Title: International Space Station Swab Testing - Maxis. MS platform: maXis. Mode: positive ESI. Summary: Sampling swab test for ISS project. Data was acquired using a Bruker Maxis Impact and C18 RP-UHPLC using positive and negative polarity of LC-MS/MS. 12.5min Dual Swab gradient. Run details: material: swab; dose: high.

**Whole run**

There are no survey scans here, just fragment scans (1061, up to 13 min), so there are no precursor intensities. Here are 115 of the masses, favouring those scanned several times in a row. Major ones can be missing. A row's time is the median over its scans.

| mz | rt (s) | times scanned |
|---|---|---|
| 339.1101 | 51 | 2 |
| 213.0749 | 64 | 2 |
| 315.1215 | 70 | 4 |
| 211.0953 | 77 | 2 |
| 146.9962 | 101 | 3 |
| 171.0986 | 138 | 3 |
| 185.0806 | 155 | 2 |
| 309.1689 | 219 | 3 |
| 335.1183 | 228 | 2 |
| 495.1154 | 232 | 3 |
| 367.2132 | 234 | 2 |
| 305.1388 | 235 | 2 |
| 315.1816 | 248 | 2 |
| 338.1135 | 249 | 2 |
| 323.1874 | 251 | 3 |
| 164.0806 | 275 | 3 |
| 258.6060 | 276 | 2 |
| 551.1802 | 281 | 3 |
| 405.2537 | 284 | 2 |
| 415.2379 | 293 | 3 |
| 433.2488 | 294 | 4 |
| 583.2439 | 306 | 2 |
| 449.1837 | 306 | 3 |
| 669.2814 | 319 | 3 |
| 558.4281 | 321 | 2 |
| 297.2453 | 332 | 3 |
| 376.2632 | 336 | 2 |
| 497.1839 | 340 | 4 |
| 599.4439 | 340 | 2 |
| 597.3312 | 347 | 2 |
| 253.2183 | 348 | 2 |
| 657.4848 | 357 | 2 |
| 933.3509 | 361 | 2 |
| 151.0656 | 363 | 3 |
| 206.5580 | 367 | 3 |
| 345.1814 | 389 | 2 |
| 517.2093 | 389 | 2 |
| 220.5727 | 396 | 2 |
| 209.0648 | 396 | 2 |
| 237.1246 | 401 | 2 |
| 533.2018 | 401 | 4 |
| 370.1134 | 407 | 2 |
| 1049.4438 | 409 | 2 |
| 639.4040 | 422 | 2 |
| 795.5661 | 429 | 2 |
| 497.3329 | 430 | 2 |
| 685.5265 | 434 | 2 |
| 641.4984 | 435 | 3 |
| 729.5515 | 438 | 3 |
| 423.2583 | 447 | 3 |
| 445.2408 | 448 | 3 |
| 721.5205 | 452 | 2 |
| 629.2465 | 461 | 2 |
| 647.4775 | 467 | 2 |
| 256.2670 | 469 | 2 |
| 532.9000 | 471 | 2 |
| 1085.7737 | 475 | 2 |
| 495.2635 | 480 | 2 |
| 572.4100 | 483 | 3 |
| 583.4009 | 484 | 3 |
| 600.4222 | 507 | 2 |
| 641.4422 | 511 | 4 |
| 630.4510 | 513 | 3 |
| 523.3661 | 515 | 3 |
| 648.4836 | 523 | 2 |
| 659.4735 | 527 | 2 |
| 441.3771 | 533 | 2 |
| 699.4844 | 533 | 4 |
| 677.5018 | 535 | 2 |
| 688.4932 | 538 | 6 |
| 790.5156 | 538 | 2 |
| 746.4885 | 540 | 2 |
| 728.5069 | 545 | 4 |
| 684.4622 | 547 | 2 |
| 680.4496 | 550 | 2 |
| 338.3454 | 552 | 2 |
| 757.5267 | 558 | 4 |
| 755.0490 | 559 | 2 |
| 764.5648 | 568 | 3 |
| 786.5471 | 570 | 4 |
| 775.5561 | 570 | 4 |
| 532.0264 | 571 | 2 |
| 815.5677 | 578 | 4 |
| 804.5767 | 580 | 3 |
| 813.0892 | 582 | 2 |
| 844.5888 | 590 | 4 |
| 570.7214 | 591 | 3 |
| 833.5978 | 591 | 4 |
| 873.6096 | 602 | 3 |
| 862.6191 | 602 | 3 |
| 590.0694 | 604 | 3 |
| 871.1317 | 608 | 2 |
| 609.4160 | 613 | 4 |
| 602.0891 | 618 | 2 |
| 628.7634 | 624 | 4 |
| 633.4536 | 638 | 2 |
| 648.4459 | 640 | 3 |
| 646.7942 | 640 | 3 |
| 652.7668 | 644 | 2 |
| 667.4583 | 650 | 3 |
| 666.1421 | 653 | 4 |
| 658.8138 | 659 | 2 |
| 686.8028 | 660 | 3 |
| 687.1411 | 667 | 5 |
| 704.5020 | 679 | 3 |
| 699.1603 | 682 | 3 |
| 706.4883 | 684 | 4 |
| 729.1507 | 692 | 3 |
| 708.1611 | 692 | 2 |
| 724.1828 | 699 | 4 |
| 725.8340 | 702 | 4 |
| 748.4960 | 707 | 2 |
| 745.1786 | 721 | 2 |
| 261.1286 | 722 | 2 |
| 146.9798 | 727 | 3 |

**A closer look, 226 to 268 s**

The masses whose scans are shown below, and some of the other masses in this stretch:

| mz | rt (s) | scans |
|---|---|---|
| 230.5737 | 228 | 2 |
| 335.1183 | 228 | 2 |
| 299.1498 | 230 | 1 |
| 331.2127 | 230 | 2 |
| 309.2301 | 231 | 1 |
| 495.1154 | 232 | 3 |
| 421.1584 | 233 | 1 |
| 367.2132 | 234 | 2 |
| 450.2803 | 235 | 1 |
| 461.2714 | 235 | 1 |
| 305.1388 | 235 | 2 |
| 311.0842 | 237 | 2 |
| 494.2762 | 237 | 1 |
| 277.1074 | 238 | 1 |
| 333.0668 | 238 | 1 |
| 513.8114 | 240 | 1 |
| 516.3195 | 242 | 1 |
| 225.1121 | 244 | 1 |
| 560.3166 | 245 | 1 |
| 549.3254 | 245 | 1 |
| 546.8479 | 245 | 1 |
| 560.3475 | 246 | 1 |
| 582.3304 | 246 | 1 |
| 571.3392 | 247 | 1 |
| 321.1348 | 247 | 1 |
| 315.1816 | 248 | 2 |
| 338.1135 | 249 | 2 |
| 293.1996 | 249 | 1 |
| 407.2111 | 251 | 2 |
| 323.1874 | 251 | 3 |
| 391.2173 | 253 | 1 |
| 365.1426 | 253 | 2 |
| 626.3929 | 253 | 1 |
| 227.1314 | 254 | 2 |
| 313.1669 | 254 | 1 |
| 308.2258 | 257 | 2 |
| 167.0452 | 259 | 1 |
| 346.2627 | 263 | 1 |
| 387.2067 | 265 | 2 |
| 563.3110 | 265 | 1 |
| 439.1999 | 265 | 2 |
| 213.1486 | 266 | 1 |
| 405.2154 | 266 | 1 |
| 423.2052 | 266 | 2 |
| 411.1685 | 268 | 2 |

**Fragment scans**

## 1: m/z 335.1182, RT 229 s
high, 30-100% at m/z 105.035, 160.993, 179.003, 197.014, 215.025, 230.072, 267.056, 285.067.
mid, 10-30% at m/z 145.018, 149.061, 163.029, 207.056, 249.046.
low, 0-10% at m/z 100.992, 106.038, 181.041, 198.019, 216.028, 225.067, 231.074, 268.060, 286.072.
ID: Likely metal adduct ion. Estimated probability 0.66.

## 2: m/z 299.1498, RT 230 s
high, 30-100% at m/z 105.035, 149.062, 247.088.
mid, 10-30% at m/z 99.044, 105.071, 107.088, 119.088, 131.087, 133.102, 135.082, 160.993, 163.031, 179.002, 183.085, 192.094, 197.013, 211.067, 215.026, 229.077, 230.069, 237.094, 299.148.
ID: Tentative composition C15H23O6+. A better scan would help confirm this. Some main peaks are unassigned, so the spectrum may be mixed.

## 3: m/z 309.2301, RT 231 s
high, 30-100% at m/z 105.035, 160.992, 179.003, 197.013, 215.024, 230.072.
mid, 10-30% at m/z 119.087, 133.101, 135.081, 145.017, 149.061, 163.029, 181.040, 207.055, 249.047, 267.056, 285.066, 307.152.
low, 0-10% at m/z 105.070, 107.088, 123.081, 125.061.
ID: Unassigned.

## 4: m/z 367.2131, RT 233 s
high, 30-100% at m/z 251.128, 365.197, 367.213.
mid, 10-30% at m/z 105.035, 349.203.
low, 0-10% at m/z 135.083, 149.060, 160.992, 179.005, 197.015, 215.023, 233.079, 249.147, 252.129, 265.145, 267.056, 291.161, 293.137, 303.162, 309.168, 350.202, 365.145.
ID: Tentative composition C20H31O6+. Estimated probability 0.64.
Assigned peaks:
105.035 C7H5O+
149.060 C9H9O2+
249.147 C15H21O3+
251.128 C14H19O4+
265.145 C15H21O4+
291.161 C17H23O4+ (C3H8O2 lost)
293.137 C16H21O5+ (C4H10O lost)
303.162 C18H23O4+
309.168 C17H25O5+ (C3H6O lost)
349.203 C20H29O5+ (H2O lost)
367.213 C20H31O6+ (precursor)

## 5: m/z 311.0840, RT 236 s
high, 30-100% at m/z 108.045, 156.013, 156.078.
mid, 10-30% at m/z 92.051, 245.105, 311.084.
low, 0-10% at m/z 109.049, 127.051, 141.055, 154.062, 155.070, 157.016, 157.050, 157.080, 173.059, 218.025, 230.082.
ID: [M+H]+ of C12H14N4O4S; best candidate, uncertain: Sulfadimethoxine, COc1cc(NS(=O)(=O)c2ccc(N)cc2)nc(OC)n1. Estimated probability 0.66. Class: Benzene and substituted derivatives. A better scan would help confirm this.
Structure candidates for C12H14N4O4S [M+H]+, most likely first:
Sulfadimethoxine, COc1cc(NS(=O)(=O)c2ccc(N)cc2)nc(OC)n1 0.66
sulphamoprine, COc1cc(OC)nc(NS(=O)(=O)c2ccc(N)cc2)n1 0.08
Sulfadoxine, COc1ncnc(NS(=O)(=O)c2ccc(N)cc2)c1OC 0.04
none of these 0.22
Assigned peaks:
92.051 C6H6N+
108.045 C6H6NO+
141.055 C7H9O3+
154.062 C6H8N3O2+
155.070 C8H11O3+
156.013 C6H6NO2S+
156.078 C6H10N3O2+
245.105 C12H13N4O2+ (H2O2S lost)
311.084 C12H15N4O4S+ (precursor)

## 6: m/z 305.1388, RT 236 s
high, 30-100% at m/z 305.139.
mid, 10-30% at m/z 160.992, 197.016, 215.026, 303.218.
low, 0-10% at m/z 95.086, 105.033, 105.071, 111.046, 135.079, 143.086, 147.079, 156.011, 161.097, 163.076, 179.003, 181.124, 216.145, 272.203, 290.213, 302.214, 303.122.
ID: Neutral losses: C6H10O5 to 143.086.

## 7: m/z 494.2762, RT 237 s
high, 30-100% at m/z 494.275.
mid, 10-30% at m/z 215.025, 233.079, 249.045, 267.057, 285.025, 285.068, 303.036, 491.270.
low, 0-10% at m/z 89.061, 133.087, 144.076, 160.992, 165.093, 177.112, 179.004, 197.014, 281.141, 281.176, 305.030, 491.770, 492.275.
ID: Small ions: 89.061 C4H9O2+.

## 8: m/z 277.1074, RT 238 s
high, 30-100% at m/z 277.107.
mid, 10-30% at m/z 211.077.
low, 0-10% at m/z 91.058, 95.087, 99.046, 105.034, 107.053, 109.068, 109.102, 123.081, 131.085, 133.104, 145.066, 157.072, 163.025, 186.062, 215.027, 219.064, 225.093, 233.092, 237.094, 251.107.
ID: Tentative composition C15H17O5+. Estimated probability 0.61.
Assigned peaks:
95.087 C7H11+
99.046 C5H7O2+
105.034 C7H5O+
109.102 C8H13+
123.081 C8H11O+
131.085 C10H11+
145.066 C10H9O+
211.077 C14H11O2+
219.064 C12H11O4+ (C3H6O lost)
277.107 C15H17O5+ (precursor)

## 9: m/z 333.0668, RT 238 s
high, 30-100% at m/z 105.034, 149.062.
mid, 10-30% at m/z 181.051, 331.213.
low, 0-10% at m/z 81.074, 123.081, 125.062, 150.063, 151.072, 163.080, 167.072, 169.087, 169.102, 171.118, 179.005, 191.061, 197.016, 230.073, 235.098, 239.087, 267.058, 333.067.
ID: Elutes with scan 5, and the two masses fit one molecule, C12H14N4O4S, as [M+H]+ there and [M+Na]+ here. [M+Na]+ of C12H14N4O4S; best candidate, uncertain: Sulfadimethoxine, COc1cc(NS(=O)(=O)c2ccc(N)cc2)nc(OC)n1. This ion alone may not settle the call. Estimated probability 0.60.
Assigned peaks:
105.034 C7H5O+
179.005 C5H4N2NaO4+
235.098 C12H12N4Na+ (H2O4S lost)
333.067 C12H14N4NaO4S+ (precursor)

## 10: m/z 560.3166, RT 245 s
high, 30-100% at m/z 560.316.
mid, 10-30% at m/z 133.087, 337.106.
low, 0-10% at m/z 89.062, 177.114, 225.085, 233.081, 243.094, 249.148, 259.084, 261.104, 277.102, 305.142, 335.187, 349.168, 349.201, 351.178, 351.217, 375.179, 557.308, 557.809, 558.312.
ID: Small ions: 89.062 C4H9O2+.

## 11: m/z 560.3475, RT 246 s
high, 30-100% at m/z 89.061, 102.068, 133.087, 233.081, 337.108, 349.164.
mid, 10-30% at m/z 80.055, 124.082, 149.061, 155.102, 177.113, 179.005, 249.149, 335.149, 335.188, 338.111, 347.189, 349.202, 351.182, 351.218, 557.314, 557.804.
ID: Small ions: 89.061 C4H9O2+.

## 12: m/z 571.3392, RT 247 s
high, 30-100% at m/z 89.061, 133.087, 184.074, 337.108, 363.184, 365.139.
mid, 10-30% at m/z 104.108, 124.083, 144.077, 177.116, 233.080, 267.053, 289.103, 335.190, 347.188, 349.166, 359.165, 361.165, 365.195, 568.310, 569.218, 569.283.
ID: Small ions: 104.108 C5H14NO+, 89.061 C4H9O2+.

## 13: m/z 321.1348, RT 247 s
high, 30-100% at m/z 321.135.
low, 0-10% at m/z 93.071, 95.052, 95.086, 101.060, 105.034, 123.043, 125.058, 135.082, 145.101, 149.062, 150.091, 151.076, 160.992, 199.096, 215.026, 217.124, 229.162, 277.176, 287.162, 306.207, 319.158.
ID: Neutral losses: C6H8O6 to 145.101. Small ions: 93.071 C7H9+.

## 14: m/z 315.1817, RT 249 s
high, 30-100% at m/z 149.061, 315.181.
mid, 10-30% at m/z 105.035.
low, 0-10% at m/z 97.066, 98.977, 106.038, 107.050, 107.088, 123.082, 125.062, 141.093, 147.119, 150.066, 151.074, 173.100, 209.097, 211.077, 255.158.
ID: Ranked ion formulas (unconfirmed): C17H23N4O2+, score 0.24.

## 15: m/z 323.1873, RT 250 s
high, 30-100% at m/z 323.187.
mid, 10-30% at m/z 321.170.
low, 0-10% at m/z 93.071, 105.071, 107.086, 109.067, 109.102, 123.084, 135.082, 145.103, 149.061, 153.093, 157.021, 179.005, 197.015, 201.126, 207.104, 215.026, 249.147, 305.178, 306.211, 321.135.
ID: Neutral losses: H2O to 305.178. Small ions: 109.067 C7H9O+.

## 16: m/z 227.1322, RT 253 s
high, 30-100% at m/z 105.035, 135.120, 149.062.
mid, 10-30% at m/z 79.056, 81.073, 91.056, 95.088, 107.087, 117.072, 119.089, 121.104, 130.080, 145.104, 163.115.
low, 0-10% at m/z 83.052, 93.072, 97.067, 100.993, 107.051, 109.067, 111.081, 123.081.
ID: Neutral losses: C6H10O4 to 81.073. Small ions: 109.067 C7H9O+, 107.087 C8H11+, 95.088 C7H11+, 93.072 C7H9+, 79.056 C6H7+.

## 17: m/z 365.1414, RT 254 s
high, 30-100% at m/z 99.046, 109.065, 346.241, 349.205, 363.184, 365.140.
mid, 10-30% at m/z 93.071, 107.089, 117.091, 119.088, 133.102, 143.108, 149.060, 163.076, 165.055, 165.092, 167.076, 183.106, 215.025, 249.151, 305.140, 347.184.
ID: Small ions: 93.071 C7H9+.

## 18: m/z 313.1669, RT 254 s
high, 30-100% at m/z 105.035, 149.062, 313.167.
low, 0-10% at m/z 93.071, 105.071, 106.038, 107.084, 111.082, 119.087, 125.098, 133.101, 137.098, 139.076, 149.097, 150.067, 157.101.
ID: Ranked ion formulas (unconfirmed): C17H21N4O2+, score 0.22.

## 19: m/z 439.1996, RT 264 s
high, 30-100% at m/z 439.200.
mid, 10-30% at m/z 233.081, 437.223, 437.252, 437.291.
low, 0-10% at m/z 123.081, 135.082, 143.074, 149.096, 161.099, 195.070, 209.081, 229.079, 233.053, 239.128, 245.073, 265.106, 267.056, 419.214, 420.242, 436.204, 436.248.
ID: No confident match or formula.

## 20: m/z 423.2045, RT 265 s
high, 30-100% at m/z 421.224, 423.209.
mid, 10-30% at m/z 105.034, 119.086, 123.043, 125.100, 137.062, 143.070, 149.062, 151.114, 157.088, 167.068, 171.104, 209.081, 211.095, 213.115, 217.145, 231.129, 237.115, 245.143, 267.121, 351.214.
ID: Unknown.

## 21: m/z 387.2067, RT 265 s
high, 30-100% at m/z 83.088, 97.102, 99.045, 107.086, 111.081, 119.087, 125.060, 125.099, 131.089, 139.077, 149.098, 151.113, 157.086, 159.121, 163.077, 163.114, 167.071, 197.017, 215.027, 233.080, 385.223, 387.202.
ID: Small ions: 97.102 C7H13+, 83.088 C6H11+.

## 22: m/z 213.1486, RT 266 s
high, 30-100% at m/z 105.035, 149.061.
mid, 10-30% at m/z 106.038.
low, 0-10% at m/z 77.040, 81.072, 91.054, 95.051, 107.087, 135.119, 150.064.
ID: Tentative composition C12H21O3+. The call may need more than this one scan. Estimated probability 0.75.
Assigned peaks:
77.040 C6H5+
95.051 C6H7O+
105.035 C7H5O+

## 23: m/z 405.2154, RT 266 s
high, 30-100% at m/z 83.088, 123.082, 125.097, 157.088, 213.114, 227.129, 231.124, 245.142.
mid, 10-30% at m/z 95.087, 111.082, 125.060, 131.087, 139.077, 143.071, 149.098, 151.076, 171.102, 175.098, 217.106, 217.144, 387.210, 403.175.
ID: Tentative composition C19H33O9+.
Assigned peaks:
83.088 C6H11+
95.087 C7H11+
111.082 C7H11O+
123.082 C8H11O+
125.060 C7H9O2+
125.097 C8H13O+
131.087 C10H11+
139.077 C8H11O2+
143.071 C7H11O3+
149.098 C10H13O+
151.076 C9H11O2+
157.088 C8H13O3+
171.102 C9H15O3+
175.098 C8H15O4+
213.114 C11H17O4+
217.106 C10H17O5+
217.144 C11H21O4+
227.129 C12H19O4+
231.124 C11H19O5+
245.142 C12H21O5+

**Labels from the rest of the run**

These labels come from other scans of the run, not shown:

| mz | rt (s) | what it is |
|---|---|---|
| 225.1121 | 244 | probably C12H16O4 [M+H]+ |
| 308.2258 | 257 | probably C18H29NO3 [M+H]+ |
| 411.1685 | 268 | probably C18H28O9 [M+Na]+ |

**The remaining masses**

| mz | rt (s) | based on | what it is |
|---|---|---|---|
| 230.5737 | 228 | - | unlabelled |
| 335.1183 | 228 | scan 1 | probably a metal adduct ion |
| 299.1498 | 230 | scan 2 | tentatively C15H23O6+ (the spectrum may be mixed) |
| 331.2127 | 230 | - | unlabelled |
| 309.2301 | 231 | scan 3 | unlabelled |
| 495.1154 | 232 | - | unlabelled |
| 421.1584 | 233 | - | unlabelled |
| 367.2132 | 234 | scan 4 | tentatively C20H31O6+ |
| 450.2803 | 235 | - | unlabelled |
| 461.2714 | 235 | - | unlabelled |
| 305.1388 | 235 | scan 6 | unlabelled |
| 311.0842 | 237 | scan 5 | tentatively Sulfadimethoxine, C12H14N4O4S [M+H]+, often an added standard |
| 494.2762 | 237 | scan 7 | unlabelled |
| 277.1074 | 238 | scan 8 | tentatively C15H17O5+ |
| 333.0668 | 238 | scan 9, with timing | probably [M+Na]+ of the molecule that gives 311.0842 (tentatively Sulfadimethoxine), often an added standard |
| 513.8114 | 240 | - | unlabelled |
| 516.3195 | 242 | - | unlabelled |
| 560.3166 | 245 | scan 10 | unlabelled |
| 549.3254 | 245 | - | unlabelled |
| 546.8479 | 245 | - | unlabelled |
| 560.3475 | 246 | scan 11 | unlabelled |
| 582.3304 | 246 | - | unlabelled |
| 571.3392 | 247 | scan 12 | unlabelled |
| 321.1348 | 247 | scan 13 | unlabelled |
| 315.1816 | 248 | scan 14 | unlabelled |
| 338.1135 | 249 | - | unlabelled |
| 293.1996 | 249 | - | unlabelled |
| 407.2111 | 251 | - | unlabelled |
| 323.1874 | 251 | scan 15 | unlabelled |
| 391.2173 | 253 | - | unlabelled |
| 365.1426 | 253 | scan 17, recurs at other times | unlabelled (perhaps background, or a peak's tail) |
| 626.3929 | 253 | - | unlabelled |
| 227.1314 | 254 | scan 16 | unlabelled |
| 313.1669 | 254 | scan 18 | unlabelled |
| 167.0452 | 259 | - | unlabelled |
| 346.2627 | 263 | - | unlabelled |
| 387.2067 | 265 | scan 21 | unlabelled |
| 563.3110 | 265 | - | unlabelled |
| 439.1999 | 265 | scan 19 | unlabelled |
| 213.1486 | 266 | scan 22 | tentatively C12H21O3+ |
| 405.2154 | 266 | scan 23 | tentatively C19H33O9+ |
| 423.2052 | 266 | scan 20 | unlabelled |

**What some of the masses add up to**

- At 237 s, 2 masses probably come from one molecule, tentatively Sulfadimethoxine (C12H14N4O4S), often an added standard: 311.0842 [M+H]+ and 333.0668 [M+Na]+.